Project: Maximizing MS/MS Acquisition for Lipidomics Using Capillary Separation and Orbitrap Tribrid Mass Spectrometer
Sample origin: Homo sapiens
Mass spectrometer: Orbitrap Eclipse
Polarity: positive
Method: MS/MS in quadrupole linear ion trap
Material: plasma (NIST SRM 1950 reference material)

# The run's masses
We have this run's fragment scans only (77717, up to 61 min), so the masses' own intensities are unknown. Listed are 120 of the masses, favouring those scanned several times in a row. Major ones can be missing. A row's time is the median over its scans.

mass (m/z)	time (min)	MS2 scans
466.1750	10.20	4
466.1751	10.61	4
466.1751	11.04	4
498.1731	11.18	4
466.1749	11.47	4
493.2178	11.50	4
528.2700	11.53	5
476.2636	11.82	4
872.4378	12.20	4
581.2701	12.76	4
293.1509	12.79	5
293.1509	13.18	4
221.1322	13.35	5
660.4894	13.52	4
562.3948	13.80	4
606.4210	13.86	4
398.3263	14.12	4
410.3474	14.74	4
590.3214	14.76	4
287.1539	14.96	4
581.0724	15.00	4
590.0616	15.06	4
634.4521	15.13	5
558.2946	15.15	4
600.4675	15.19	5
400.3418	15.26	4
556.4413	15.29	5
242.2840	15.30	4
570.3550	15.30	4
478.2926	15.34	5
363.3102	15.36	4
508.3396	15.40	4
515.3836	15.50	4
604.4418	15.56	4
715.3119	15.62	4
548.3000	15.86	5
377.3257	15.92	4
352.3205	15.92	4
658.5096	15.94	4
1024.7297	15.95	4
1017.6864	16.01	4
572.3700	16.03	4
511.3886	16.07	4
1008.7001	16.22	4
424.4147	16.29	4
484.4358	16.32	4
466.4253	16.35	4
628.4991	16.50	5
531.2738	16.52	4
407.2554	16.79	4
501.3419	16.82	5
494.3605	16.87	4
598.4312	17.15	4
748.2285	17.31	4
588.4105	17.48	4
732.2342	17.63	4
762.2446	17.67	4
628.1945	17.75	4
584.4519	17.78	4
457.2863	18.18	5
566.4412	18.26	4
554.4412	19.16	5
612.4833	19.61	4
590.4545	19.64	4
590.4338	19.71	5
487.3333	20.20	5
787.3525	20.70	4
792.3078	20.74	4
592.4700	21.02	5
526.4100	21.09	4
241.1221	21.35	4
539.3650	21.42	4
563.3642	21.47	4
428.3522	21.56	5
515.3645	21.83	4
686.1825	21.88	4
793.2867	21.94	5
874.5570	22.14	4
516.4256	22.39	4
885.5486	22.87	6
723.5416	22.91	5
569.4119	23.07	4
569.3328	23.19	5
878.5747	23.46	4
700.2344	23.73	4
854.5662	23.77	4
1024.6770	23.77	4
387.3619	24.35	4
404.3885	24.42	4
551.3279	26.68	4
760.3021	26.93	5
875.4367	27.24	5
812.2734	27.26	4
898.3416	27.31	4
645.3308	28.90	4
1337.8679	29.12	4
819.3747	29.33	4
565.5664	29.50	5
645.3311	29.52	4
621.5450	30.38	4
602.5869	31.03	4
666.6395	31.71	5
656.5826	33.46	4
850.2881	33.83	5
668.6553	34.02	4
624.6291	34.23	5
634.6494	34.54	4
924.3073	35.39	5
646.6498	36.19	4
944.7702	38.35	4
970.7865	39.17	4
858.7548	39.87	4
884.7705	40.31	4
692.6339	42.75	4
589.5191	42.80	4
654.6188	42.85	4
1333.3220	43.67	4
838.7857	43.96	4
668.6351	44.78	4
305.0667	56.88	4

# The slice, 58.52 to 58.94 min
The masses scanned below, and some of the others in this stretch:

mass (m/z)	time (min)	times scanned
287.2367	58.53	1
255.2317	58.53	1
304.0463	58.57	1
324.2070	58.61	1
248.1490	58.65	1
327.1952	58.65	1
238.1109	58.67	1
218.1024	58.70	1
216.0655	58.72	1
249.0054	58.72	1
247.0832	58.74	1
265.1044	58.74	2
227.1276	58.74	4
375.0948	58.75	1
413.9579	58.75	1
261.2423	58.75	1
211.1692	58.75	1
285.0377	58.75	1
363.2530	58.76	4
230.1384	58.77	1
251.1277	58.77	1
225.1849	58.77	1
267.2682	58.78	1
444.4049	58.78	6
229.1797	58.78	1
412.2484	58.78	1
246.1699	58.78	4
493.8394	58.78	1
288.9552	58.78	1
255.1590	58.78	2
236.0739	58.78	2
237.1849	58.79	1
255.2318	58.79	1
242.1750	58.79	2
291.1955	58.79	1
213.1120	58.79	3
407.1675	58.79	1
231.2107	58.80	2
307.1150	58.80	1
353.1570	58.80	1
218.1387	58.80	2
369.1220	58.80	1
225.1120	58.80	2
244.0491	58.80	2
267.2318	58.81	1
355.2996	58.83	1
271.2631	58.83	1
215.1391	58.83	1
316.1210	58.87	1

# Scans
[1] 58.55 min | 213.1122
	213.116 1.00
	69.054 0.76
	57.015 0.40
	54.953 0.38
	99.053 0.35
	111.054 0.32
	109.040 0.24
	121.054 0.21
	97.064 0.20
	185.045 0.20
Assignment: Not annotated.

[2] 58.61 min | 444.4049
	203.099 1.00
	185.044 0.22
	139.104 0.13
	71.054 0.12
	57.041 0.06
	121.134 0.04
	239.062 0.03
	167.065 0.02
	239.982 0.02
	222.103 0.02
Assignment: Composition C26H54NO4+; not identified further. A better scan would help confirm this. Some main peaks are unassigned, so the spectrum may be mixed.

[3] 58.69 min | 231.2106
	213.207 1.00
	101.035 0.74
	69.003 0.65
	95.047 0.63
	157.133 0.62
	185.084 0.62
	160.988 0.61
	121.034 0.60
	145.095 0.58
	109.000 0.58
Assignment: Not annotated.

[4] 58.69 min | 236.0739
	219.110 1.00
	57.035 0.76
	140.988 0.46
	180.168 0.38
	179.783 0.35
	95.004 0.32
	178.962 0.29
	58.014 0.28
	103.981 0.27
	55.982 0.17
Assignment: Ion formula probably C12H14NO2S+. A better scan would help confirm this.

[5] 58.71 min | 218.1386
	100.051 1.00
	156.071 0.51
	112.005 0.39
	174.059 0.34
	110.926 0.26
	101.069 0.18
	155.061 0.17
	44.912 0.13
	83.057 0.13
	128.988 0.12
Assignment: Ion formula probably C10H20NO4+. Some main peaks are unassigned, so the spectrum may be mixed.

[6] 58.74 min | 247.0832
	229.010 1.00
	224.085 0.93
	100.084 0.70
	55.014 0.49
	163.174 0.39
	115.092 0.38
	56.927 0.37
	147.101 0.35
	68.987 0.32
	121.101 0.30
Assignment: No annotation.

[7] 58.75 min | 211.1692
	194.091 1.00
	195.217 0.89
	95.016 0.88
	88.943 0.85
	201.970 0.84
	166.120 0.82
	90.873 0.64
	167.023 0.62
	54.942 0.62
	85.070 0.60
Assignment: Ion formula probably C13H23O2+. Some main peaks are unassigned, so the spectrum may be mixed.

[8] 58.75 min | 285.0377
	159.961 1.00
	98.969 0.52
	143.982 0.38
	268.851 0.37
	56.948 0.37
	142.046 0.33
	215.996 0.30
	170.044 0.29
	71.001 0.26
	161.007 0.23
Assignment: No confident match or formula.

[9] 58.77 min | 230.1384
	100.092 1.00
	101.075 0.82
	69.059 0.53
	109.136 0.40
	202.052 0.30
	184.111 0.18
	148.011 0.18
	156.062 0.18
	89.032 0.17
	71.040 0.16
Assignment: Unknown.

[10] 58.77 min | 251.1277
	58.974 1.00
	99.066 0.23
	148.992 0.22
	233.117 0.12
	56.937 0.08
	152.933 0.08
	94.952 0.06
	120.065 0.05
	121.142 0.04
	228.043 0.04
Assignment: Composition C14H19O4+; not identified further. A better scan would help confirm this. Some main peaks are unassigned, so the spectrum may be mixed.

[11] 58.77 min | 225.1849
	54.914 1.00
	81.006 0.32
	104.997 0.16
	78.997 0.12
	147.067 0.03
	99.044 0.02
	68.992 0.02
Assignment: Composition C14H25O2+; not identified further. A better scan would help confirm this. Some main peaks are unassigned, so the spectrum may be mixed.

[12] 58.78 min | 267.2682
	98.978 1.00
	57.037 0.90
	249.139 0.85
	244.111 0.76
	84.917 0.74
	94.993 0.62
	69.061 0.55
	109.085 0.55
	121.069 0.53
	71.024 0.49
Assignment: Ion formula probably C18H35O+. Some main peaks are unassigned, so the spectrum may be mixed.

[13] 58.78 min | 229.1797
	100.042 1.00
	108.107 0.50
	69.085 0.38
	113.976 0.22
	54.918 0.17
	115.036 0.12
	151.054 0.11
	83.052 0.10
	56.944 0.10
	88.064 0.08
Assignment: Ion formula probably C13H25O3+. A better scan would help confirm this. Some main peaks are unassigned, so the spectrum may be mixed.

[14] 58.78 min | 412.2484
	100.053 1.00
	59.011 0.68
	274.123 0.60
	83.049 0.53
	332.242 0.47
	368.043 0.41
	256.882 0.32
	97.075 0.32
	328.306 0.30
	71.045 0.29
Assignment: Ion formula probably C25H34NO4+. Some main peaks are unassigned, so the spectrum may be mixed.

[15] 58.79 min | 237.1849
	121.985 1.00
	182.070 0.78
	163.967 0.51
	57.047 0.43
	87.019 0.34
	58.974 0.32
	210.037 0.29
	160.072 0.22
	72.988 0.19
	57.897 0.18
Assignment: Ion formula probably C15H25O2+. Some main peaks are unassigned, so the spectrum may be mixed.

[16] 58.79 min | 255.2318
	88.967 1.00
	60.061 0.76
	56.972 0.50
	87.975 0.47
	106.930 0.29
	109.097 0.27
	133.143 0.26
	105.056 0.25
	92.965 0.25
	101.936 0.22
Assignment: Not annotated.

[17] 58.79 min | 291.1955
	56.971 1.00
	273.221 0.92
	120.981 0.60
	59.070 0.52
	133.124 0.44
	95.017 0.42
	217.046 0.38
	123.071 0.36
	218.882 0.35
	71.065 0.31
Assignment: Ion formula probably C18H27O3+. Some main peaks are unassigned, so the spectrum may be mixed.

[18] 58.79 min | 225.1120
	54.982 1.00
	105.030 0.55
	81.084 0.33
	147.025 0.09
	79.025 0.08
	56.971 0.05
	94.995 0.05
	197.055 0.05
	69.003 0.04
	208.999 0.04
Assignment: Composition C12H17O4+; not identified further. A better scan would help confirm this.

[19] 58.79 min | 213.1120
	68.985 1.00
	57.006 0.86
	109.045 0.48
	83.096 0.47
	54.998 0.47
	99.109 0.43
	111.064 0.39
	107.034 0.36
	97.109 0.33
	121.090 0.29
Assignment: No confident match or formula.

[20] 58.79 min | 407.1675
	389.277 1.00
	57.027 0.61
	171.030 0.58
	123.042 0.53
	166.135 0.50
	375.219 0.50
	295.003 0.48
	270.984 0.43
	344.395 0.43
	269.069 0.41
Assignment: Ion formula probably C19H28NaO8+.

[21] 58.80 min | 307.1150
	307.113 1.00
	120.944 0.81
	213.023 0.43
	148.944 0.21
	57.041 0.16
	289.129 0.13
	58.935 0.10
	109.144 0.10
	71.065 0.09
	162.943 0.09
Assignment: Ion formula probably C14H20NaO6+. Another ion of the same compound would help confirm this. Some main peaks are unassigned, so the spectrum may be mixed.

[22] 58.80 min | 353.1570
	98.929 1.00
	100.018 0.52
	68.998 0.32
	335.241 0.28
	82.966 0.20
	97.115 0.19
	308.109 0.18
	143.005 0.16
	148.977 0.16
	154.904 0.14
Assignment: Not annotated.

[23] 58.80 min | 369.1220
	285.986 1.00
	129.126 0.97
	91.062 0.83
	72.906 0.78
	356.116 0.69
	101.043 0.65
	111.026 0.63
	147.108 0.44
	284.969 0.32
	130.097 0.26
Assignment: Not annotated.

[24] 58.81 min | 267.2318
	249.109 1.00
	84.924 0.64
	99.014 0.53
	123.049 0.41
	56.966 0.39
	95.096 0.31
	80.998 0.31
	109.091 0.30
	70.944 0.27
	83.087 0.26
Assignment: Ion formula probably C17H31O2+. Some main peaks are unassigned, so the spectrum may be mixed.

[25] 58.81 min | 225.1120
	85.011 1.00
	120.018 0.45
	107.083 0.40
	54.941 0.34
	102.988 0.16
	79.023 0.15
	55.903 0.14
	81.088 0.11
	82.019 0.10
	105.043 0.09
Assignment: Composition C12H17O4+; not identified further. A better scan would help confirm this. Some main peaks are unassigned, so the spectrum may be mixed.

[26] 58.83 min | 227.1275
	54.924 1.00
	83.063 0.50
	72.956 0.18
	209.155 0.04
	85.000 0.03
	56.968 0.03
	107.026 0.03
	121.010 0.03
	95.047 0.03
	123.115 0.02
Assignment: Composition C12H19O4+; not identified further. A better scan would help confirm this. Some main peaks are unassigned, so the spectrum may be mixed.

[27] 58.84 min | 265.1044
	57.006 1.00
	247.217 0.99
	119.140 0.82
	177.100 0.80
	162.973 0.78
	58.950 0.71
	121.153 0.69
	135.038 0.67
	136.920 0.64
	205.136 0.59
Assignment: Ion formula probably C12H18NaO5+. Another ion of the same compound would help confirm this. Some main peaks are unassigned, so the spectrum may be mixed.

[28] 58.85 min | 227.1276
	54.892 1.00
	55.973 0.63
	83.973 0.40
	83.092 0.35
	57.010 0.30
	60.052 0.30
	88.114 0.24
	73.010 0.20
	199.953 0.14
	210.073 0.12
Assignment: Composition C12H19O4+; not identified further. A better scan would help confirm this. Some main peaks are unassigned, so the spectrum may be mixed.

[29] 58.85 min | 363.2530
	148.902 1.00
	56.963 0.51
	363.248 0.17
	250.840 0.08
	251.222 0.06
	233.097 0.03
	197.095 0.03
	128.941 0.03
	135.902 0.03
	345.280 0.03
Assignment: Ion formula probably C22H35O4+. Some main peaks are unassigned, so the spectrum may be mixed.

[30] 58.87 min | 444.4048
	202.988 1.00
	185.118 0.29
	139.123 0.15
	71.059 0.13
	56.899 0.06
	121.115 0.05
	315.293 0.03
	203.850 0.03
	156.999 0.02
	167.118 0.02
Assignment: Ion formula probably C26H54NO4+. Some main peaks are unassigned, so the spectrum may be mixed.

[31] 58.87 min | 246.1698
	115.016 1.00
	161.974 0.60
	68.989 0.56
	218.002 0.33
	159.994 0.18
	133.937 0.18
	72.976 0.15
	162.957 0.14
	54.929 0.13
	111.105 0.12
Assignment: Ion formula probably C12H24NO4+. Some main peaks are unassigned, so the spectrum may be mixed.

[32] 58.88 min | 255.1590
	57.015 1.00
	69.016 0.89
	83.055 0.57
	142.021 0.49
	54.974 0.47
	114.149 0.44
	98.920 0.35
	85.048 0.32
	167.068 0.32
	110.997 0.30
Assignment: No confident match or formula.

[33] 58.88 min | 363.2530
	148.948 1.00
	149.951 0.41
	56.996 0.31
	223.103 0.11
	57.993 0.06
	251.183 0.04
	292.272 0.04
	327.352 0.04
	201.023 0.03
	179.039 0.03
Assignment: Ion formula probably C22H35O4+. Some main peaks are unassigned, so the spectrum may be mixed.

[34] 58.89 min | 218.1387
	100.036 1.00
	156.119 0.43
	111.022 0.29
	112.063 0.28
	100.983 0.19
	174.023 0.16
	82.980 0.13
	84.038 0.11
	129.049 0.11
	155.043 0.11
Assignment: Ion formula probably C10H20NO4+. Some main peaks are unassigned, so the spectrum may be mixed.

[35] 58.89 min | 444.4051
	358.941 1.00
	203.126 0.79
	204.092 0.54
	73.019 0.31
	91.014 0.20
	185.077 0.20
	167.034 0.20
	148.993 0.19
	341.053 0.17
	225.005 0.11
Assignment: Ion formula probably C26H54NO4+. Some main peaks are unassigned, so the spectrum may be mixed.

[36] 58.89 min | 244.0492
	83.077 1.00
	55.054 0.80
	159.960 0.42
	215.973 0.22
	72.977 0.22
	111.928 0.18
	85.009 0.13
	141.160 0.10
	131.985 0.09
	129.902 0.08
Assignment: No annotation.

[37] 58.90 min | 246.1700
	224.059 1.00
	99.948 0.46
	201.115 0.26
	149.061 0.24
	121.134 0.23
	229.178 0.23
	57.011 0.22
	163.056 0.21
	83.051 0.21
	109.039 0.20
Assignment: Ion formula probably C12H24NO4+. Some main peaks are unassigned, so the spectrum may be mixed.

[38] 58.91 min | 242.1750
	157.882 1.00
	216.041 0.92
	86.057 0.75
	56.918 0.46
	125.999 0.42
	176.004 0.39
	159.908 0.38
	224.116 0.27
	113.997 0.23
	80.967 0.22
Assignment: Ion formula probably C13H24NO3+. Some main peaks are unassigned, so the spectrum may be mixed.

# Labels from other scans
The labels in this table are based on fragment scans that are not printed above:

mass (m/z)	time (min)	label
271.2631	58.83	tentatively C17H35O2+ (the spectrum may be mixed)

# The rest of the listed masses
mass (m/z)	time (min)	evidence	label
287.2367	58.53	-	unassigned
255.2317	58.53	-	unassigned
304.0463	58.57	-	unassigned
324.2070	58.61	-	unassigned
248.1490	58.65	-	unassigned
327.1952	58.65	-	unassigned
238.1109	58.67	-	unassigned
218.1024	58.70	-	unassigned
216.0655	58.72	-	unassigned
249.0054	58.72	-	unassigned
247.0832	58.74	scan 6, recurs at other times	unassigned (perhaps background, or a peak's tail)
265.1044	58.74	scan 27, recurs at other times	tentatively C12H18NaO5+ (the spectrum may be mixed) (perhaps background, or a peak's tail)
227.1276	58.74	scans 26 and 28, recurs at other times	probably C12H19O4+ (the spectrum may be mixed) (perhaps background, or a peak's tail)
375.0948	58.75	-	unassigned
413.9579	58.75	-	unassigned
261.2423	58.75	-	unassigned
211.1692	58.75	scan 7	tentatively C13H23O2+ (the spectrum may be mixed)
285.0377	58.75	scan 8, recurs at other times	unassigned (perhaps background, or a peak's tail)
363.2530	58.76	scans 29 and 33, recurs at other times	tentatively C22H35O4+ (the spectrum may be mixed) (perhaps background, or a peak's tail)
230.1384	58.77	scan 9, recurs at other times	unassigned (perhaps background, or a peak's tail)
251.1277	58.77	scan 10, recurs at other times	probably C14H19O4+ (the spectrum may be mixed) (perhaps background, or a peak's tail)
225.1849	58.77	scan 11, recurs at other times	probably C14H25O2+ (the spectrum may be mixed) (perhaps background, or a peak's tail)
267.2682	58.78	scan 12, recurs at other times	tentatively C18H35O+ (the spectrum may be mixed) (perhaps background, or a peak's tail)
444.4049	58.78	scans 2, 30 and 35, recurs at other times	probably C26H54NO4+ (the spectrum may be mixed) (perhaps background, or a peak's tail)
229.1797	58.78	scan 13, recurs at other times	tentatively C13H25O3+ (the spectrum may be mixed) (perhaps background, or a peak's tail)
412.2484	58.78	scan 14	tentatively C25H34NO4+ (the spectrum may be mixed)
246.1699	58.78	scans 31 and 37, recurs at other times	tentatively C12H24NO4+ (the spectrum may be mixed) (perhaps background, or a peak's tail)
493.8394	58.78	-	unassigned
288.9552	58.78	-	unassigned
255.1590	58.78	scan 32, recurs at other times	unassigned (perhaps background, or a peak's tail)
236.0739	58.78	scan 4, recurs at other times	tentatively C12H14NO2S+ (perhaps background, or a peak's tail)
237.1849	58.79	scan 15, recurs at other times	tentatively C15H25O2+ (the spectrum may be mixed) (perhaps background, or a peak's tail)
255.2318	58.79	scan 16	unassigned
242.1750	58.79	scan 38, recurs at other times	tentatively C13H24NO3+ (the spectrum may be mixed) (perhaps background, or a peak's tail)
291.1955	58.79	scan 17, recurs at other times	tentatively C18H27O3+ (the spectrum may be mixed) (perhaps background, or a peak's tail)
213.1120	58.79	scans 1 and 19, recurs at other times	unassigned (perhaps background, or a peak's tail)
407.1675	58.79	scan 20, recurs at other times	tentatively C19H28NaO8+ (perhaps background, or a peak's tail)
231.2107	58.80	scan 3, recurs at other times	unassigned (perhaps background, or a peak's tail)
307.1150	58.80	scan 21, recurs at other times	tentatively C14H20NaO6+ (the spectrum may be mixed) (perhaps background, or a peak's tail)
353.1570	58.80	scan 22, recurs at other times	unassigned (perhaps background, or a peak's tail)
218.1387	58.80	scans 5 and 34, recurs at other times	tentatively C10H20NO4+ (the spectrum may be mixed) (perhaps background, or a peak's tail)
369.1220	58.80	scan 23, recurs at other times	unassigned (perhaps background, or a peak's tail)
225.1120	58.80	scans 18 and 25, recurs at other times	probably C12H17O4+ (perhaps background, or a peak's tail)
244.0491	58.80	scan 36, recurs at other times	unassigned (perhaps background, or a peak's tail)
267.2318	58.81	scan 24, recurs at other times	tentatively C17H31O2+ (the spectrum may be mixed) (perhaps background, or a peak's tail)
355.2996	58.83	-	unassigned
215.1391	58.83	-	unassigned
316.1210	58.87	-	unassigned